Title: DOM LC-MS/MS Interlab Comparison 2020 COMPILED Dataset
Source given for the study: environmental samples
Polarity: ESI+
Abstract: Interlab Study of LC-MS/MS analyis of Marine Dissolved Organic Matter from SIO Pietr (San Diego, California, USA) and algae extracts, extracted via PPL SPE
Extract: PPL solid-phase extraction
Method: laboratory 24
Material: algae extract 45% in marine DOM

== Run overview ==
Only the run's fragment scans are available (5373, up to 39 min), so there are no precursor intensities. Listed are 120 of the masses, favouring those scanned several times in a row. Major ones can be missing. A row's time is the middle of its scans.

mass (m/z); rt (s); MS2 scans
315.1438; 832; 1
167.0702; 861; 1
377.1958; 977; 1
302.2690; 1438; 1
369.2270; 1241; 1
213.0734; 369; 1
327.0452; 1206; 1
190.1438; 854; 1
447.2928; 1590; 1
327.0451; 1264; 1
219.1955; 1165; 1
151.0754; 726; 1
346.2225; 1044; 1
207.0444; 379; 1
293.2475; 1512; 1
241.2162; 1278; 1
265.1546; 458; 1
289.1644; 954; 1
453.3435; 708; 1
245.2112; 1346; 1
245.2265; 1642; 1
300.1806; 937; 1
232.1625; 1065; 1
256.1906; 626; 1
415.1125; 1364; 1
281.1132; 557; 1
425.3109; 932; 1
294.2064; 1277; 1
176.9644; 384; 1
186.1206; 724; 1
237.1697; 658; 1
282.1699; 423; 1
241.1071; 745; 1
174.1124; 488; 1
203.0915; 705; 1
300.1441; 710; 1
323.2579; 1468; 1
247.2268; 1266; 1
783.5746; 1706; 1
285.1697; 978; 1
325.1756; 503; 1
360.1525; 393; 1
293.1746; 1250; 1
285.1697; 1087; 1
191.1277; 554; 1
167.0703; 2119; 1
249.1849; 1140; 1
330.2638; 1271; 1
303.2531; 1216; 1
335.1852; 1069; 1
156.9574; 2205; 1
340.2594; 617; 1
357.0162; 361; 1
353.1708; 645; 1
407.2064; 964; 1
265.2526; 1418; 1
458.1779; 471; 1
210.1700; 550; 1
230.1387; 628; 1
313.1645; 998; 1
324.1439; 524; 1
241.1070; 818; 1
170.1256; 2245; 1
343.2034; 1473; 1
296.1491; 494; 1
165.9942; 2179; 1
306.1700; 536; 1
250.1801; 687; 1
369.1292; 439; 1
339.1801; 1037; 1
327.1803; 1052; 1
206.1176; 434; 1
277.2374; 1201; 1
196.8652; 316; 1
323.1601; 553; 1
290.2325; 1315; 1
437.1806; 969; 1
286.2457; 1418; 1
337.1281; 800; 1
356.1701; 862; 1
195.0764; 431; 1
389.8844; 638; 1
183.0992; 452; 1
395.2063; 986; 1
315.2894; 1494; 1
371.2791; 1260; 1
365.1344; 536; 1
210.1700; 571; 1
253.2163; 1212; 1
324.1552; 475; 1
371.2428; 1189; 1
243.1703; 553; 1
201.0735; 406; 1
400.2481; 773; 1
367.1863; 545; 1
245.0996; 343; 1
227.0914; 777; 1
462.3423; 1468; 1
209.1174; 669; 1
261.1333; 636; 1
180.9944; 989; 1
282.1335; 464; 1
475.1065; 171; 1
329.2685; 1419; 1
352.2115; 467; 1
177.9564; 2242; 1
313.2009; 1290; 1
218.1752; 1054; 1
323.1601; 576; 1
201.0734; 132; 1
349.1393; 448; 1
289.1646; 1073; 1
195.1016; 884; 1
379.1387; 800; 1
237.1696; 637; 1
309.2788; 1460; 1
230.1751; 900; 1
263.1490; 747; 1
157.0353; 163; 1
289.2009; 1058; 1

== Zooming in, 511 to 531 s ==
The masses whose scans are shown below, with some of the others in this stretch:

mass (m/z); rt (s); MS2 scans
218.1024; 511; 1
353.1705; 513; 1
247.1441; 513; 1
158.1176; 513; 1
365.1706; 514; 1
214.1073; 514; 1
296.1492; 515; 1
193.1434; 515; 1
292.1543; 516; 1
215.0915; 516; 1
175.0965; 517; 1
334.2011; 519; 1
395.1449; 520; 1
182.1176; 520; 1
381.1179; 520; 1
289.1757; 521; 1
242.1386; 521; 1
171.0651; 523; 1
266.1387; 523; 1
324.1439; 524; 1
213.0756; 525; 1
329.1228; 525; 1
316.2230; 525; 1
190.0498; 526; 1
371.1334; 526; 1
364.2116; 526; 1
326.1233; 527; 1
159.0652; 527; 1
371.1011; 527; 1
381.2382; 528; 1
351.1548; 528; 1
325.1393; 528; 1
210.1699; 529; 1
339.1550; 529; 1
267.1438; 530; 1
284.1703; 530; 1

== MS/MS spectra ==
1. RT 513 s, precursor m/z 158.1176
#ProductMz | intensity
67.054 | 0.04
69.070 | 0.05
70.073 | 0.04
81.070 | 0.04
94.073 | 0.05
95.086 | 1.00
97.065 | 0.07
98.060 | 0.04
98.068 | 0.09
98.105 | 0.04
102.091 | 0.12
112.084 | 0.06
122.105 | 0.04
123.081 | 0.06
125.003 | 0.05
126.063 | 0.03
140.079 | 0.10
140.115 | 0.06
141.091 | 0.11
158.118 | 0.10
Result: C8H16NO2+; most likely C8H12O2 as [M+NH4]+. No structure assigned.
Peak formulas, by exact mass: 69.070: C5H9+ (C3H7NO2 lost) | 95.086: C7H11+ (CH5NO2 lost) | 97.065: C6H9O+ (C2H7NO lost) | 123.081: C8H11O+ (H2O + NH3 lost) | 141.091: C8H13O2+ (NH3 lost) | 158.118: C8H16NO2+ (precursor)

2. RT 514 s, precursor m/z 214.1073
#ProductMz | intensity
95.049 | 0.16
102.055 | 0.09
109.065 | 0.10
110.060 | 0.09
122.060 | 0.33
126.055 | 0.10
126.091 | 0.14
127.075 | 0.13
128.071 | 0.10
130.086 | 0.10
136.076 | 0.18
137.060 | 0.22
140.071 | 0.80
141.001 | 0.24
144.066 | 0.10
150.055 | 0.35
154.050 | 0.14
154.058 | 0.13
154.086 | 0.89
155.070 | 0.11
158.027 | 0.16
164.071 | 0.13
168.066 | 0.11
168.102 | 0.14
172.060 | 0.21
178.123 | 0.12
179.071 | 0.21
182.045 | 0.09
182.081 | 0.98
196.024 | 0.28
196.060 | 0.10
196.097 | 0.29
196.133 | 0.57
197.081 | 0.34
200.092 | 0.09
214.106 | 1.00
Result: C10H16NO4+; most likely C10H15NO4 as [M+H]+. No structure assigned.
Peak formulas, by exact mass: 95.049: C6H7O+ (C4H9NO3 lost) | 102.055: C4H8NO2+ (C6H8O2 lost) | 109.065: C7H9O+ (C3H7NO3 lost) | 110.060: C6H8NO+ (C4H8O3 lost) | 122.060: C7H8NO+ (C3H8O3 lost) | 126.055: C6H8NO2+ (C4H8O2 lost) | 126.091: C7H12NO+ (C3H4O3 lost) | 127.075: C7H11O2+ (C3H5NO2 lost) | 128.071: C6H10NO2+ (C4H6O2 lost) | 130.086: C6H12NO2+ (C4H4O2 lost) | 136.076: C8H10NO+ (C2H6O3 lost) | 137.060: C8H9O2+ (C2H7NO2 lost) | 140.071: C7H10NO2+ (C3H6O2 lost) | 144.066: C6H10NO3+ (C4H6O lost) | 150.055: C8H8NO2+ | 154.050: C7H8NO3+ (C3H8O lost) | 154.086: C8H12NO2+ (C2H4O2 lost) | 155.070: C8H11O3+ (C2H5NO lost) | 164.071: C9H10NO2+ | 168.066: C8H10NO3+ (C2H6O lost) | 168.102: C9H14NO2+ (CH2O2 lost) | 172.060: C7H10NO4+ (C3H6 lost) | 179.071: C10H11O3+ (H2O + NH3 lost) | 182.081: C9H12NO3+ (CH4O lost) | 196.097: C10H14NO3+ (H2O lost) | 197.081: C10H13O4+ (NH3 lost) | 200.092: C9H14NO4+ (CH2 lost) | 214.106: C10H16NO4+ (precursor)

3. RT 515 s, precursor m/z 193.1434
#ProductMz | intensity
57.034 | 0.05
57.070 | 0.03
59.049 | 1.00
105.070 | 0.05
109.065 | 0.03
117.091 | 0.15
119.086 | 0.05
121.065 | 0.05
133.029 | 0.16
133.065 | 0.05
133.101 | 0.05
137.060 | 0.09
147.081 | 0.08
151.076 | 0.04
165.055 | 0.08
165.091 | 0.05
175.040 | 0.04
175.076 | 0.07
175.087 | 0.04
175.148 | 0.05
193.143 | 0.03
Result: C9H21O4+; most likely C9H20O4 as [M+H]+. No structure assigned. Likely class: Organooxygen compounds.
Candidates for C9H20O4 [M+H]+, with the chance of each: 2-[2-(2-hydroxypropoxy)propoxy]propan-1-ol, CC(O)COC(C)COC(C)CO, p=0.21 | 3-[3-(3-hydroxypropoxy)propoxy]propan-1-ol, OCCCOCCCOCCCO, p=0.07 | other, p=0.72
Peak formulas, by exact mass: 57.034: C3H5O+ | 59.049: C3H7O+ (C6H14O3 lost) | 105.070: C8H9+ | 117.091: C6H13O2+ (C3H8O2 lost) | 193.143: C9H21O4+ (precursor)

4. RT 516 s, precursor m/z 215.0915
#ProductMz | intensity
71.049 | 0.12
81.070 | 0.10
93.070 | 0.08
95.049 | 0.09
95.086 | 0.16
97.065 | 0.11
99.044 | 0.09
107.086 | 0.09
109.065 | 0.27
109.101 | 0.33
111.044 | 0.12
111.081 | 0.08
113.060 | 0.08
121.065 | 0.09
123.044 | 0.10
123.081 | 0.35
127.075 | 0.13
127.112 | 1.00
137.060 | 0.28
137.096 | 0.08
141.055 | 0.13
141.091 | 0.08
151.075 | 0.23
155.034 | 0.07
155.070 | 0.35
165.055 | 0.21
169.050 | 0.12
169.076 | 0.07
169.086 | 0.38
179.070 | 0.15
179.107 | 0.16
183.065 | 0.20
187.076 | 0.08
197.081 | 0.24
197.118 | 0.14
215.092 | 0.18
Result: C10H15O5+; most likely C10H14O5 as [M+H]+. No structure assigned.
Peak formulas, by exact mass: 71.049: C4H7O+ (C6H8O4 lost) | 81.070: C6H9+ (C4H6O5 lost) | 93.070: C7H9+ (C3H6O5 lost) | 95.049: C6H7O+ (C4H8O4 lost) | 95.086: C7H11+ (C3H4O5 lost) | 97.065: C6H9O+ (C4H6O4 lost) | 99.044: C5H7O2+ (C5H8O3 lost) | 107.086: C8H11+ (C2H4O5 lost) | 109.065: C7H9O+ (C3H6O4 lost) | 109.101: C8H13+ (C2H2O5 lost) | 111.044: C6H7O2+ (C4H8O3 lost) | 111.081: C7H11O+ (C3H4O4 lost) | 113.060: C6H9O2+ (C4H6O3 lost) | 121.065: C8H9O+ (C2H6O4 lost) | 123.044: C7H7O2+ (C3H8O3 lost) | 123.081: C8H11O+ (C2H4O4 lost) | 127.075: C7H11O2+ (C3H4O3 lost) | 127.112: C8H15O+ (C2O4 lost) | 137.060: C8H9O2+ (C2H6O3 lost) | 137.096: C9H13O+ (CH2O4 lost) | 141.055: C7H9O3+ (C3H6O2 lost) | 141.091: C8H13O2+ (C2H2O3 lost) | 151.075: C9H11O2+ (CH2O2 + H2O lost) | 155.034: C7H7O4+ (C3H8O lost) | 155.070: C8H11O3+ (C2H4O2 lost) | 165.055: C9H9O3+ | 169.050: C8H9O4+ (C2H6O lost) | 169.086: C9H13O3+ (CH2O2 lost) | 179.070: C10H11O3+ (2 H2O lost) | 183.065: C9H11O4+ (CH4O lost) | 197.081: C10H13O4+ (H2O lost) | 215.092: C10H15O5+ (precursor)

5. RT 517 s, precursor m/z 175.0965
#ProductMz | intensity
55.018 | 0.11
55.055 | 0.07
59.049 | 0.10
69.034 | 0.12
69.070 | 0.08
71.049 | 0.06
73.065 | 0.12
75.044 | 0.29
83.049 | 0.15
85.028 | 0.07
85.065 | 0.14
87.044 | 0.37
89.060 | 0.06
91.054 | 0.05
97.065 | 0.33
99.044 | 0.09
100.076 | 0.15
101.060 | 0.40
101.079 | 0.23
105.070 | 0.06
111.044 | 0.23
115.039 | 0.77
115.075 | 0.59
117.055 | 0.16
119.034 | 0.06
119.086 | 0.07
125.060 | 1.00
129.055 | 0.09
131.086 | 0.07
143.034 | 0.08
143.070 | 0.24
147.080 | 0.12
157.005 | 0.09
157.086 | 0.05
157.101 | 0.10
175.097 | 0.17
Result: C8H15O4+; most likely C8H14O4 as [M+H]+. No structure assigned.
Peak formulas, by exact mass: 55.018: C3H3O+ (C5H12O3 lost) | 55.055: C4H7+ (C4H8O4 lost) | 59.049: C3H7O+ (C5H8O3 lost) | 69.034: C4H5O+ (C4H10O3 lost) | 69.070: C5H9+ (C3H6O4 lost) | 71.049: C4H7O+ (C4H8O3 lost) | 73.065: C4H9O+ (C4H6O3 lost) | 75.044: C3H7O2+ (C5H8O2 lost) | 83.049: C5H7O+ (C3H8O3 lost) | 85.028: C4H5O2+ (C4H10O2 lost) | 85.065: C5H9O+ (C3H6O3 lost) | 87.044: C4H7O2+ (C4H8O2 lost) | 89.060: C4H9O2+ (C4H6O2 lost) | 91.054: C7H7+ | 97.065: C6H9O+ (C2H6O3 lost) | 99.044: C5H7O2+ (C3H8O2 lost) | 101.060: C5H9O2+ (C3H6O2 lost) | 111.044: C6H7O2+ | 115.039: C5H7O3+ (C3H8O lost) | 115.075: C6H11O2+ (C2H4O2 lost) | 117.055: C5H9O3+ (C3H6O lost) | 119.034: C4H7O4+ (C4H8 lost) | 125.060: C7H9O2+ | 129.055: C6H9O3+ (C2H6O lost) | 143.070: C7H11O3+ (CH4O lost) | 157.086: C8H13O3+ (H2O lost) | 175.097: C8H15O4+ (precursor)

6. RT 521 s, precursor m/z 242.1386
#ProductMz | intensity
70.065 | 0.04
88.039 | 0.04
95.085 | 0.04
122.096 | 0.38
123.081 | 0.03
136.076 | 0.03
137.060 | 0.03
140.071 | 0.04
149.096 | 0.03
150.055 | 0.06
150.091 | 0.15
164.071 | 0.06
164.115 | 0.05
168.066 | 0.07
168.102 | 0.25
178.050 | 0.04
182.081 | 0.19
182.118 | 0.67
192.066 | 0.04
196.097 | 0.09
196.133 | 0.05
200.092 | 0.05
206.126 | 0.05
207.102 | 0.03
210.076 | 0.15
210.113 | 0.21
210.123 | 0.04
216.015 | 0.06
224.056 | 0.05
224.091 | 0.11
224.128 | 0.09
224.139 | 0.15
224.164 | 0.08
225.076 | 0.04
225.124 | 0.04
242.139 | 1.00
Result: C12H20NO4+; most likely C12H19NO4 as [M+H]+. No structure assigned.
Peak formulas, by exact mass: 70.065: C4H8N+ (C8H12O4 lost) | 88.039: C3H6NO2+ (C9H14O2 lost) | 95.085: C7H11+ (C5H9NO4 lost) | 122.096: C8H12N+ (C4H8O4 lost) | 123.081: C8H11O+ (C4H9NO3 lost) | 136.076: C8H10NO+ (C4H10O3 lost) | 137.060: C8H9O2+ (C4H11NO2 lost) | 140.071: C7H10NO2+ (C5H10O2 lost) | 149.096: C10H13O+ (C2H7NO3 lost) | 150.091: C9H12NO+ (C3H8O3 lost) | 164.071: C9H10NO2+ | 168.066: C8H10NO3+ (C4H10O lost) | 168.102: C9H14NO2+ (C3H6O2 lost) | 182.081: C9H12NO3+ (C3H8O lost) | 182.118: C10H16NO2+ (C2H4O2 lost) | 196.097: C10H14NO3+ (C2H6O lost) | 196.133: C11H18NO2+ (CH2O2 lost) | 200.092: C9H14NO4+ (C3H6 lost) | 207.102: C12H15O3+ (H2O + NH3 lost) | 210.113: C11H16NO3+ (CH4O lost) | 224.128: C12H18NO3+ (H2O lost) | 242.139: C12H20NO4+ (precursor)

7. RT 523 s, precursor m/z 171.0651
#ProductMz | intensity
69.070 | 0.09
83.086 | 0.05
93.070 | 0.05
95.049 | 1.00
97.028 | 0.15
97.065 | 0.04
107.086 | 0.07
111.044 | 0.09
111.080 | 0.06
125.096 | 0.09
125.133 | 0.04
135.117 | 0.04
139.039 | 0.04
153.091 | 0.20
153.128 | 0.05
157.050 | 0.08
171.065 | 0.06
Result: Ion formula C8H11O4+; adduct and structure open.
Peak formulas, by exact mass: 69.070: C5H9+ (C3H2O4 lost) | 83.086: C6H11+ (C2O4 lost) | 93.070: C7H9+ (CH2O4 lost) | 95.049: C6H7O+ (C2H4O3 lost) | 97.028: C5H5O2+ (C3H6O2 lost) | 111.044: C6H7O2+ (C2H4O2 lost) | 139.039: C7H7O3+ (CH4O lost) | 157.050: C7H9O4+ (CH2 lost) | 171.065: C8H11O4+ (precursor)

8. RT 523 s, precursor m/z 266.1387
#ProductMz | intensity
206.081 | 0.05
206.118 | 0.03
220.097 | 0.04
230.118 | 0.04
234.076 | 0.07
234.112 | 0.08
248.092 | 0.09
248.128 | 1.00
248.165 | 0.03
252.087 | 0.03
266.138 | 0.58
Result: Ion formula C14H20NO4+; adduct and structure open.
Peak formulas, by exact mass: 206.081: C11H12NO3+ (C3H8O lost) | 220.097: C12H14NO3+ (C2H6O lost) | 234.112: C13H16NO3+ (CH4O lost) | 248.128: C14H18NO3+ (H2O lost) | 266.138: C14H20NO4+ (precursor)

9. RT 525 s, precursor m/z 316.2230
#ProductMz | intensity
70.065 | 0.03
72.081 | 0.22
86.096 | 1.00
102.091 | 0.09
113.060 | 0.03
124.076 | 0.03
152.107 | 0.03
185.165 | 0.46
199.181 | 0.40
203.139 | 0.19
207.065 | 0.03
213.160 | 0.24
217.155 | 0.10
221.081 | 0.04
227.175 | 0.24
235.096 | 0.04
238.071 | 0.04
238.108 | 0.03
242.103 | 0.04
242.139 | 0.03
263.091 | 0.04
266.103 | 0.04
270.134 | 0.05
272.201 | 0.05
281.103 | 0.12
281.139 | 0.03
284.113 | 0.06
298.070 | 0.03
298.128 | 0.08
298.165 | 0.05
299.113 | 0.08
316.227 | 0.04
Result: C15H30N3O4+; most likely C15H29N3O4 as [M+H]+. No structure assigned.
Peak formulas, by exact mass: 72.081: C4H10N+ | 86.096: C5H12N+ | 102.091: C5H12NO+ | 185.165: C10H21N2O+ (C5H9NO3 lost) | 199.181: C11H23N2O+ (C4H7NO3 lost) | 203.139: C9H19N2O3+ (C6H11NO lost) | 213.160: C11H21N2O2+ (C4H9NO2 lost) | 217.155: C10H21N2O3+ (C5H9NO lost) | 227.175: C12H23N2O2+ (C3H7NO2 lost) | 316.227: C15H30N3O4+ (precursor)

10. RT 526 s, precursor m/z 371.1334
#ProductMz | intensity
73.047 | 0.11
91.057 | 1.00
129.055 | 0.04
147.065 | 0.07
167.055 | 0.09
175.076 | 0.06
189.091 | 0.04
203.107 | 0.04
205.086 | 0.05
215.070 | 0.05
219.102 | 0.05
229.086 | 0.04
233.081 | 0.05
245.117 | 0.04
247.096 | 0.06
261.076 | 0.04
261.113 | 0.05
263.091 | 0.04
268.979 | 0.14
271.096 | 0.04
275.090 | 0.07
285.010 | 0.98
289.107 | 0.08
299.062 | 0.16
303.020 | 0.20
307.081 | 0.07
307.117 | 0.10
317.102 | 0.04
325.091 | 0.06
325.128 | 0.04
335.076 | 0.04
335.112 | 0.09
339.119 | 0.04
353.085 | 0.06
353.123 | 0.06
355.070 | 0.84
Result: Likely siloxane background ion.

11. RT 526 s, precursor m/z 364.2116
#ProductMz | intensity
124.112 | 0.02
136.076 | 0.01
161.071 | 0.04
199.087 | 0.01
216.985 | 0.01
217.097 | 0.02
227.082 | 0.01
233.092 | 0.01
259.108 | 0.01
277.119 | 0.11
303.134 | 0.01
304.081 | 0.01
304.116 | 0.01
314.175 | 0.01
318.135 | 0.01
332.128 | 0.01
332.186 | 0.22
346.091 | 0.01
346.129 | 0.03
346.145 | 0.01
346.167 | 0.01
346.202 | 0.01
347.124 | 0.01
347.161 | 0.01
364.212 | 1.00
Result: C20H30NO5+; most likely C20H29NO5 as [M+H]+. No structure assigned. This scan alone may not settle the call.
Peak formulas, by exact mass: 124.112: C8H14N+ | 314.175: C19H24NO3+ | 332.186: C19H26NO4+ (CH4O lost) | 346.202: C20H28NO4+ (H2O lost) | 364.212: C20H30NO5+ (precursor)

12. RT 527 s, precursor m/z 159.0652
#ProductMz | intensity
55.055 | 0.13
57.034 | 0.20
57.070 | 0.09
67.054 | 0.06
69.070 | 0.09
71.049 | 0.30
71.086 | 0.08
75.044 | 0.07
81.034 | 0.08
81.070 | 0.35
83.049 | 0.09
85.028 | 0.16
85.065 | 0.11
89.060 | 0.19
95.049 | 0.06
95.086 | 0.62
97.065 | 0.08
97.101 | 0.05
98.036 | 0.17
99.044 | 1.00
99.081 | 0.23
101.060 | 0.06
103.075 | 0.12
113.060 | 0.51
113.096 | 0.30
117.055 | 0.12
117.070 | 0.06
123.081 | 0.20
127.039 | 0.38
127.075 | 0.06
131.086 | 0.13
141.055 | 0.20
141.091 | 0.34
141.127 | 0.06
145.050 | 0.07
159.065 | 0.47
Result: C7H11O4+; most likely C7H10O4 as [M+H]+. No structure assigned.
Peak formulas, by exact mass: 55.055: C4H7+ (C3H4O4 lost) | 57.034: C3H5O+ (C4H6O3 lost) | 57.070: C4H9+ (C3H2O4 lost) | 67.054: C5H7+ (C2H4O4 lost) | 69.070: C5H9+ (C2H2O4 lost) | 71.049: C4H7O+ (C3H4O3 lost) | 71.086: C5H11+ (C2O4 lost) | 75.044: C3H7O2+ (C4H4O2 lost) | 81.034: C5H5O+ (C2H6O3 lost) | 81.070: C6H9+ (CH2O4 lost) | 83.049: C5H7O+ (C2H4O3 lost) | 85.028: C4H5O2+ (C3H6O2 lost) | 85.065: C5H9O+ (C2H2O3 lost) | 89.060: C4H9O2+ (C3H2O2 lost) | 95.049: C6H7O+ (CH2O2 + H2O lost) | 97.065: C6H9O+ (CH2O3 lost) | 99.044: C5H7O2+ (C2H4O2 lost) | 101.060: C5H9O2+ (C2H2O2 lost) | 103.075: C5H11O2+ (C2O2 lost) | 113.060: C6H9O2+ (CH2O2 lost) | 117.055: C5H9O3+ (C2H2O lost) | 127.039: C6H7O3+ (CH4O lost) | 141.055: C7H9O3+ (H2O lost) | 145.050: C6H9O4+ (CH2 lost) | 159.065: C7H11O4+ (precursor)

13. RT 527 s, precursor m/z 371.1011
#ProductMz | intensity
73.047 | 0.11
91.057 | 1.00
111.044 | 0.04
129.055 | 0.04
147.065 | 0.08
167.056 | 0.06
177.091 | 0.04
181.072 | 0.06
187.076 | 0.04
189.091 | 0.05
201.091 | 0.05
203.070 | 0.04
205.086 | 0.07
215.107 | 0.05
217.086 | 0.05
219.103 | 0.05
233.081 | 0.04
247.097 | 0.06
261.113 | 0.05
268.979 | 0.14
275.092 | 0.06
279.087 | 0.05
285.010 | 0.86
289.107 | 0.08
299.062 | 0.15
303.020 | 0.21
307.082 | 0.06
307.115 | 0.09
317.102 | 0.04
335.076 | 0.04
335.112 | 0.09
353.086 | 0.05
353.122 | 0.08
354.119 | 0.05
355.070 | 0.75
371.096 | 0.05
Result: Likely siloxane background ion.

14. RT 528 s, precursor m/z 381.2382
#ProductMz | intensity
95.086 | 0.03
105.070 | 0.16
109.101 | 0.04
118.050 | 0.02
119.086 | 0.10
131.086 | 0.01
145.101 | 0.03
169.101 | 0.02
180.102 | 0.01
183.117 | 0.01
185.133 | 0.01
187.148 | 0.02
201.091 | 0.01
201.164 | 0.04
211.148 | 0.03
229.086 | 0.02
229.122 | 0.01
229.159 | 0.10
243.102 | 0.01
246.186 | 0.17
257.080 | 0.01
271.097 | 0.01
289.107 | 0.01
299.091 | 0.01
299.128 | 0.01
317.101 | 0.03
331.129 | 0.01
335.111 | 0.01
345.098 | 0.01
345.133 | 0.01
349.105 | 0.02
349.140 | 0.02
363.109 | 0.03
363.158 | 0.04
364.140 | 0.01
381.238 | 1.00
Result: Best ion formula, uncertain: C20H33N2O5+. This ion alone may not settle the call.
Peak formulas, by exact mass: 95.086: C7H11+ | 105.070: C8H9+ | 109.101: C8H13+ | 118.050: C4H8NO3+ | 119.086: C9H11+ | 131.086: C10H11+ | 145.101: C11H13+ | 169.101: C13H13+ | 180.102: C10H14NO2+ | 183.117: C14H15+ | 185.133: C14H17+ (C6H16N2O5 lost) | 187.148: C14H19+ (C6H14N2O5 lost) | 201.091: C13H13O2+ | 201.164: C15H21+ (C5H12N2O5 lost) | 229.159: C16H21O+ (C4H12N2O4 lost) | 246.186: C16H24NO+ (C4H9NO4 lost) | 381.238: C20H33N2O5+ (precursor)

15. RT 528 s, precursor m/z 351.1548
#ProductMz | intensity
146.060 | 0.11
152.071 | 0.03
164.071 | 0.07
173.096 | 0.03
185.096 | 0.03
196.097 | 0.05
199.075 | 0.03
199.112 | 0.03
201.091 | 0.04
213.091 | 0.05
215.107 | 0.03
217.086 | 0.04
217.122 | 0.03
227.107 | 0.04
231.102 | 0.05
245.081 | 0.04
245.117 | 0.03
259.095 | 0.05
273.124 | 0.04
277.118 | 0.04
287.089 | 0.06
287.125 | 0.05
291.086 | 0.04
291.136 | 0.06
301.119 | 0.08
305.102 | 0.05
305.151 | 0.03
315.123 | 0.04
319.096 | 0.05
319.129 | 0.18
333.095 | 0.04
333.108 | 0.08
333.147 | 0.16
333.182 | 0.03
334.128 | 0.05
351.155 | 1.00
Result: Ion formula C17H23N2O6+; adduct and structure open.
Peak formulas, by exact mass: 146.060: C9H8NO+ | 152.071: C8H10NO2+ (C9H13NO4 lost) | 164.071: C9H10NO2+ (C8H13NO4 lost) | 173.096: C12H13O+ (C5H10N2O5 lost) | 185.096: C13H13O+ (C4H10N2O5 lost) | 196.097: C10H14NO3+ (C7H9NO3 lost) | 199.075: C13H11O2+ (C4H12N2O4 lost) | 199.112: C14H15O+ (C3H8N2O5 lost) | 201.091: C13H13O2+ (C4H10N2O4 lost) | 213.091: C14H13O2+ (C3H10N2O4 lost) | 215.107: C14H15O2+ (C3H8N2O4 lost) | 217.086: C13H13O3+ (C4H10N2O3 lost) | 217.122: C14H17O2+ (C3H6N2O4 lost) | 227.107: C15H15O2+ (C2H8N2O4 lost) | 231.102: C14H15O3+ (C3H8N2O3 lost) | 245.081: C14H13O4+ (C3H10N2O2 lost) | 245.117: C15H17O3+ (C2H6N2O3 lost) | 273.124: C15H17N2O3+ (C2H6O3 lost) | 277.118: C14H17N2O4+ (C3H6O2 lost) | 291.086: C15H15O6+ (C2H8N2 lost) | 301.119: C16H17N2O4+ | 305.102: C16H17O6+ (CH6N2 lost) | 319.129: C16H19N2O5+ (CH4O lost) | 334.128: C17H20NO6+ (NH3 lost) | 351.155: C17H23N2O6+ (precursor)

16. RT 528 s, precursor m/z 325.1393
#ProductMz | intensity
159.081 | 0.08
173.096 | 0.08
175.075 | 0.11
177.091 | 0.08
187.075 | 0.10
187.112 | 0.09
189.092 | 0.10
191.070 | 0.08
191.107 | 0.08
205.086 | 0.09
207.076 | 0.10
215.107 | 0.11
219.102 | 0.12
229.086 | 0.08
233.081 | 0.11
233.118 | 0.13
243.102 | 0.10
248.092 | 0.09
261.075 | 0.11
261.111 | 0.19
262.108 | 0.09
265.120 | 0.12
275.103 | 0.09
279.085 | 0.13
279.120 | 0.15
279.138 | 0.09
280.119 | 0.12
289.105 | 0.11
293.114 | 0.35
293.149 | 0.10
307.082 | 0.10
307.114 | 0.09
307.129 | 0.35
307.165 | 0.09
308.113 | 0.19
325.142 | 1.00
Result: Losses from the precursor: NH3 to 308.113, H2O to 307.129, CH4O to 293.114, CH3NO to 280.119. No formula scored well. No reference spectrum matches.

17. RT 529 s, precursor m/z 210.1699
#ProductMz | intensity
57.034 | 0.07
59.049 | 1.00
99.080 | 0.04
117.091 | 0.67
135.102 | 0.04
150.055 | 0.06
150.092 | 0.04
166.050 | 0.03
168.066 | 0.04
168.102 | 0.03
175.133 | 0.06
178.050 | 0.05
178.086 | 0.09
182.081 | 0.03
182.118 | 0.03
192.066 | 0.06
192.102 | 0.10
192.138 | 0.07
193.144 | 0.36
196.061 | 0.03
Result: C9H24NO4+; most likely C9H20O4 as [M+NH4]+. No structure assigned. Likely class: Organooxygen compounds.
Peak formulas, by exact mass: 57.034: C3H5O+ | 59.049: C3H7O+ | 117.091: C6H13O2+ | 135.102: C6H15O3+ (C3H9NO lost) | 175.133: C9H19O3+ (H2O + NH3 lost) | 193.144: C9H21O4+ (NH3 lost)

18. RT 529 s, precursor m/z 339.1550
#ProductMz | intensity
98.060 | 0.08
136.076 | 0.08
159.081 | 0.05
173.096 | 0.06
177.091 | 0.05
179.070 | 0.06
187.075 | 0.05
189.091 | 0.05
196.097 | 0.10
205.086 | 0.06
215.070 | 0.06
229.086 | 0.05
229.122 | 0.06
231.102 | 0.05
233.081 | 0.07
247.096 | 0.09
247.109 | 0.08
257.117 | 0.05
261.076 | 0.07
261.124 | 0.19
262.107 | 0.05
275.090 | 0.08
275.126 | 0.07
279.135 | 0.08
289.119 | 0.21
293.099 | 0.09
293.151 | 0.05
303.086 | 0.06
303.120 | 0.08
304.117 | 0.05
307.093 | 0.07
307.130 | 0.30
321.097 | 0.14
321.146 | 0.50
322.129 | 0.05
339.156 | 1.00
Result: Ion formula C16H23N2O6+; adduct and structure open. This ion alone may not settle the call.
Peak formulas, by exact mass: 98.060: C5H8NO+ | 136.076: C8H10NO+ | 159.081: C11H11O+ (C5H12N2O5 lost) | 173.096: C12H13O+ (C4H10N2O5 lost) | 177.091: C11H13O2+ (C5H10N2O4 lost) | 179.070: C10H11O3+ (C6H12N2O3 lost) | 187.075: C12H11O2+ (C4H12N2O4 lost) | 189.091: C12H13O2+ (C4H10N2O4 lost) | 196.097: C10H14NO3+ (C6H9NO3 lost) | 205.086: C12H13O3+ (C4H10N2O3 lost) | 215.070: C13H11O3+ | 229.086: C14H13O3+ | 229.122: C15H17O2+ (CH6N2O4 lost) | 231.102: C14H15O3+ (C2H8N2O3 lost) | 233.081: C13H13O4+ (C3H10N2O2 lost) | 261.076: C14H13O5+ | 261.124: C14H17N2O3+ (C2H6O3 lost) | 262.107: C14H16NO4+ (C2H7NO2 lost) | 289.119: C15H17N2O4+ | 304.117: C16H18NO5+ (H2O + NH3 lost) | 307.130: C15H19N2O5+ (CH4O lost) | 322.129: C16H20NO6+ (NH3 lost) | 339.156: C16H23N2O6+ (precursor)

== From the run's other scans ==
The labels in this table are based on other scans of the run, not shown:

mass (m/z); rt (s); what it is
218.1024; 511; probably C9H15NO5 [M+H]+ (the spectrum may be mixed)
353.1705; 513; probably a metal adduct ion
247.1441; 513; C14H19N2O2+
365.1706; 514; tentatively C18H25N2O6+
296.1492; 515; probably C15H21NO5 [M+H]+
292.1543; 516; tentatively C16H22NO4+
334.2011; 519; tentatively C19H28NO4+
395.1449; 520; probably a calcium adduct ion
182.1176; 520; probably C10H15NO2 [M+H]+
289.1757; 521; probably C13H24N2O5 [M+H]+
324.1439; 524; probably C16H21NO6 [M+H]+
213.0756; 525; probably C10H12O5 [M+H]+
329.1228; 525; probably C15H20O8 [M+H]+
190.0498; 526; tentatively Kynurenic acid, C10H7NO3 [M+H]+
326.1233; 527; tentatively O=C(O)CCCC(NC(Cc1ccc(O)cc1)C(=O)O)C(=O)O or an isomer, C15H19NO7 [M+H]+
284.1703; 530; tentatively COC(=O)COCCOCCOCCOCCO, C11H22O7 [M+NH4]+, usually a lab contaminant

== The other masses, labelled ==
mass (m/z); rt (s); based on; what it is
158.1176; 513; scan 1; probably C8H12O2 [M+NH4]+
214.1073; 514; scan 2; probably C10H15NO4 [M+H]+
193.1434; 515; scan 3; probably C9H20O4 [M+H]+
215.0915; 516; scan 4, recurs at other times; probably C10H14O5 [M+H]+ (perhaps background, or a peak's tail)
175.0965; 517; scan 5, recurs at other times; probably C8H14O4 [M+H]+ (perhaps background, or a peak's tail)
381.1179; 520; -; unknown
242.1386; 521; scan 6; probably C12H19NO4 [M+H]+
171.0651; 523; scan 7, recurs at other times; C8H11O4+ (perhaps background, or a peak's tail)
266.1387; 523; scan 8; C14H20NO4+
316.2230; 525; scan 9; probably C15H29N3O4 [M+H]+
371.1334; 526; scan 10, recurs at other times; probably a siloxane background ion (perhaps background, or a peak's tail)
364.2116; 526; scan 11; probably C20H29NO5 [M+H]+
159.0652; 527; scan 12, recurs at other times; probably C7H10O4 [M+H]+ (perhaps background, or a peak's tail)
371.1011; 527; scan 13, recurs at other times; probably a siloxane background ion (perhaps background, or a peak's tail)
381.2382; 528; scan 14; tentatively C20H33N2O5+
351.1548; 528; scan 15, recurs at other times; C17H23N2O6+ (perhaps background, or a peak's tail)
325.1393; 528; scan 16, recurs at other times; unknown (perhaps background, or a peak's tail)
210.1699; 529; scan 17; probably C9H20O4 [M+NH4]+
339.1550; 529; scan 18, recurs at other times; probably C16H23N2O6+ (perhaps background, or a peak's tail)
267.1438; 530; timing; probably [M+H]+ of the molecule that gives 284.1703 (tentatively COC(=O)COCCOCCOCCOCCO), usually a lab contaminant

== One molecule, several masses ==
- At 530 s, 2 masses probably come from one molecule, tentatively COC(=O)COCCOCCOCCOCCO (C11H22O7), usually a lab contaminant: 284.1703 [M+NH4]+ and 267.1438 [M+H]+.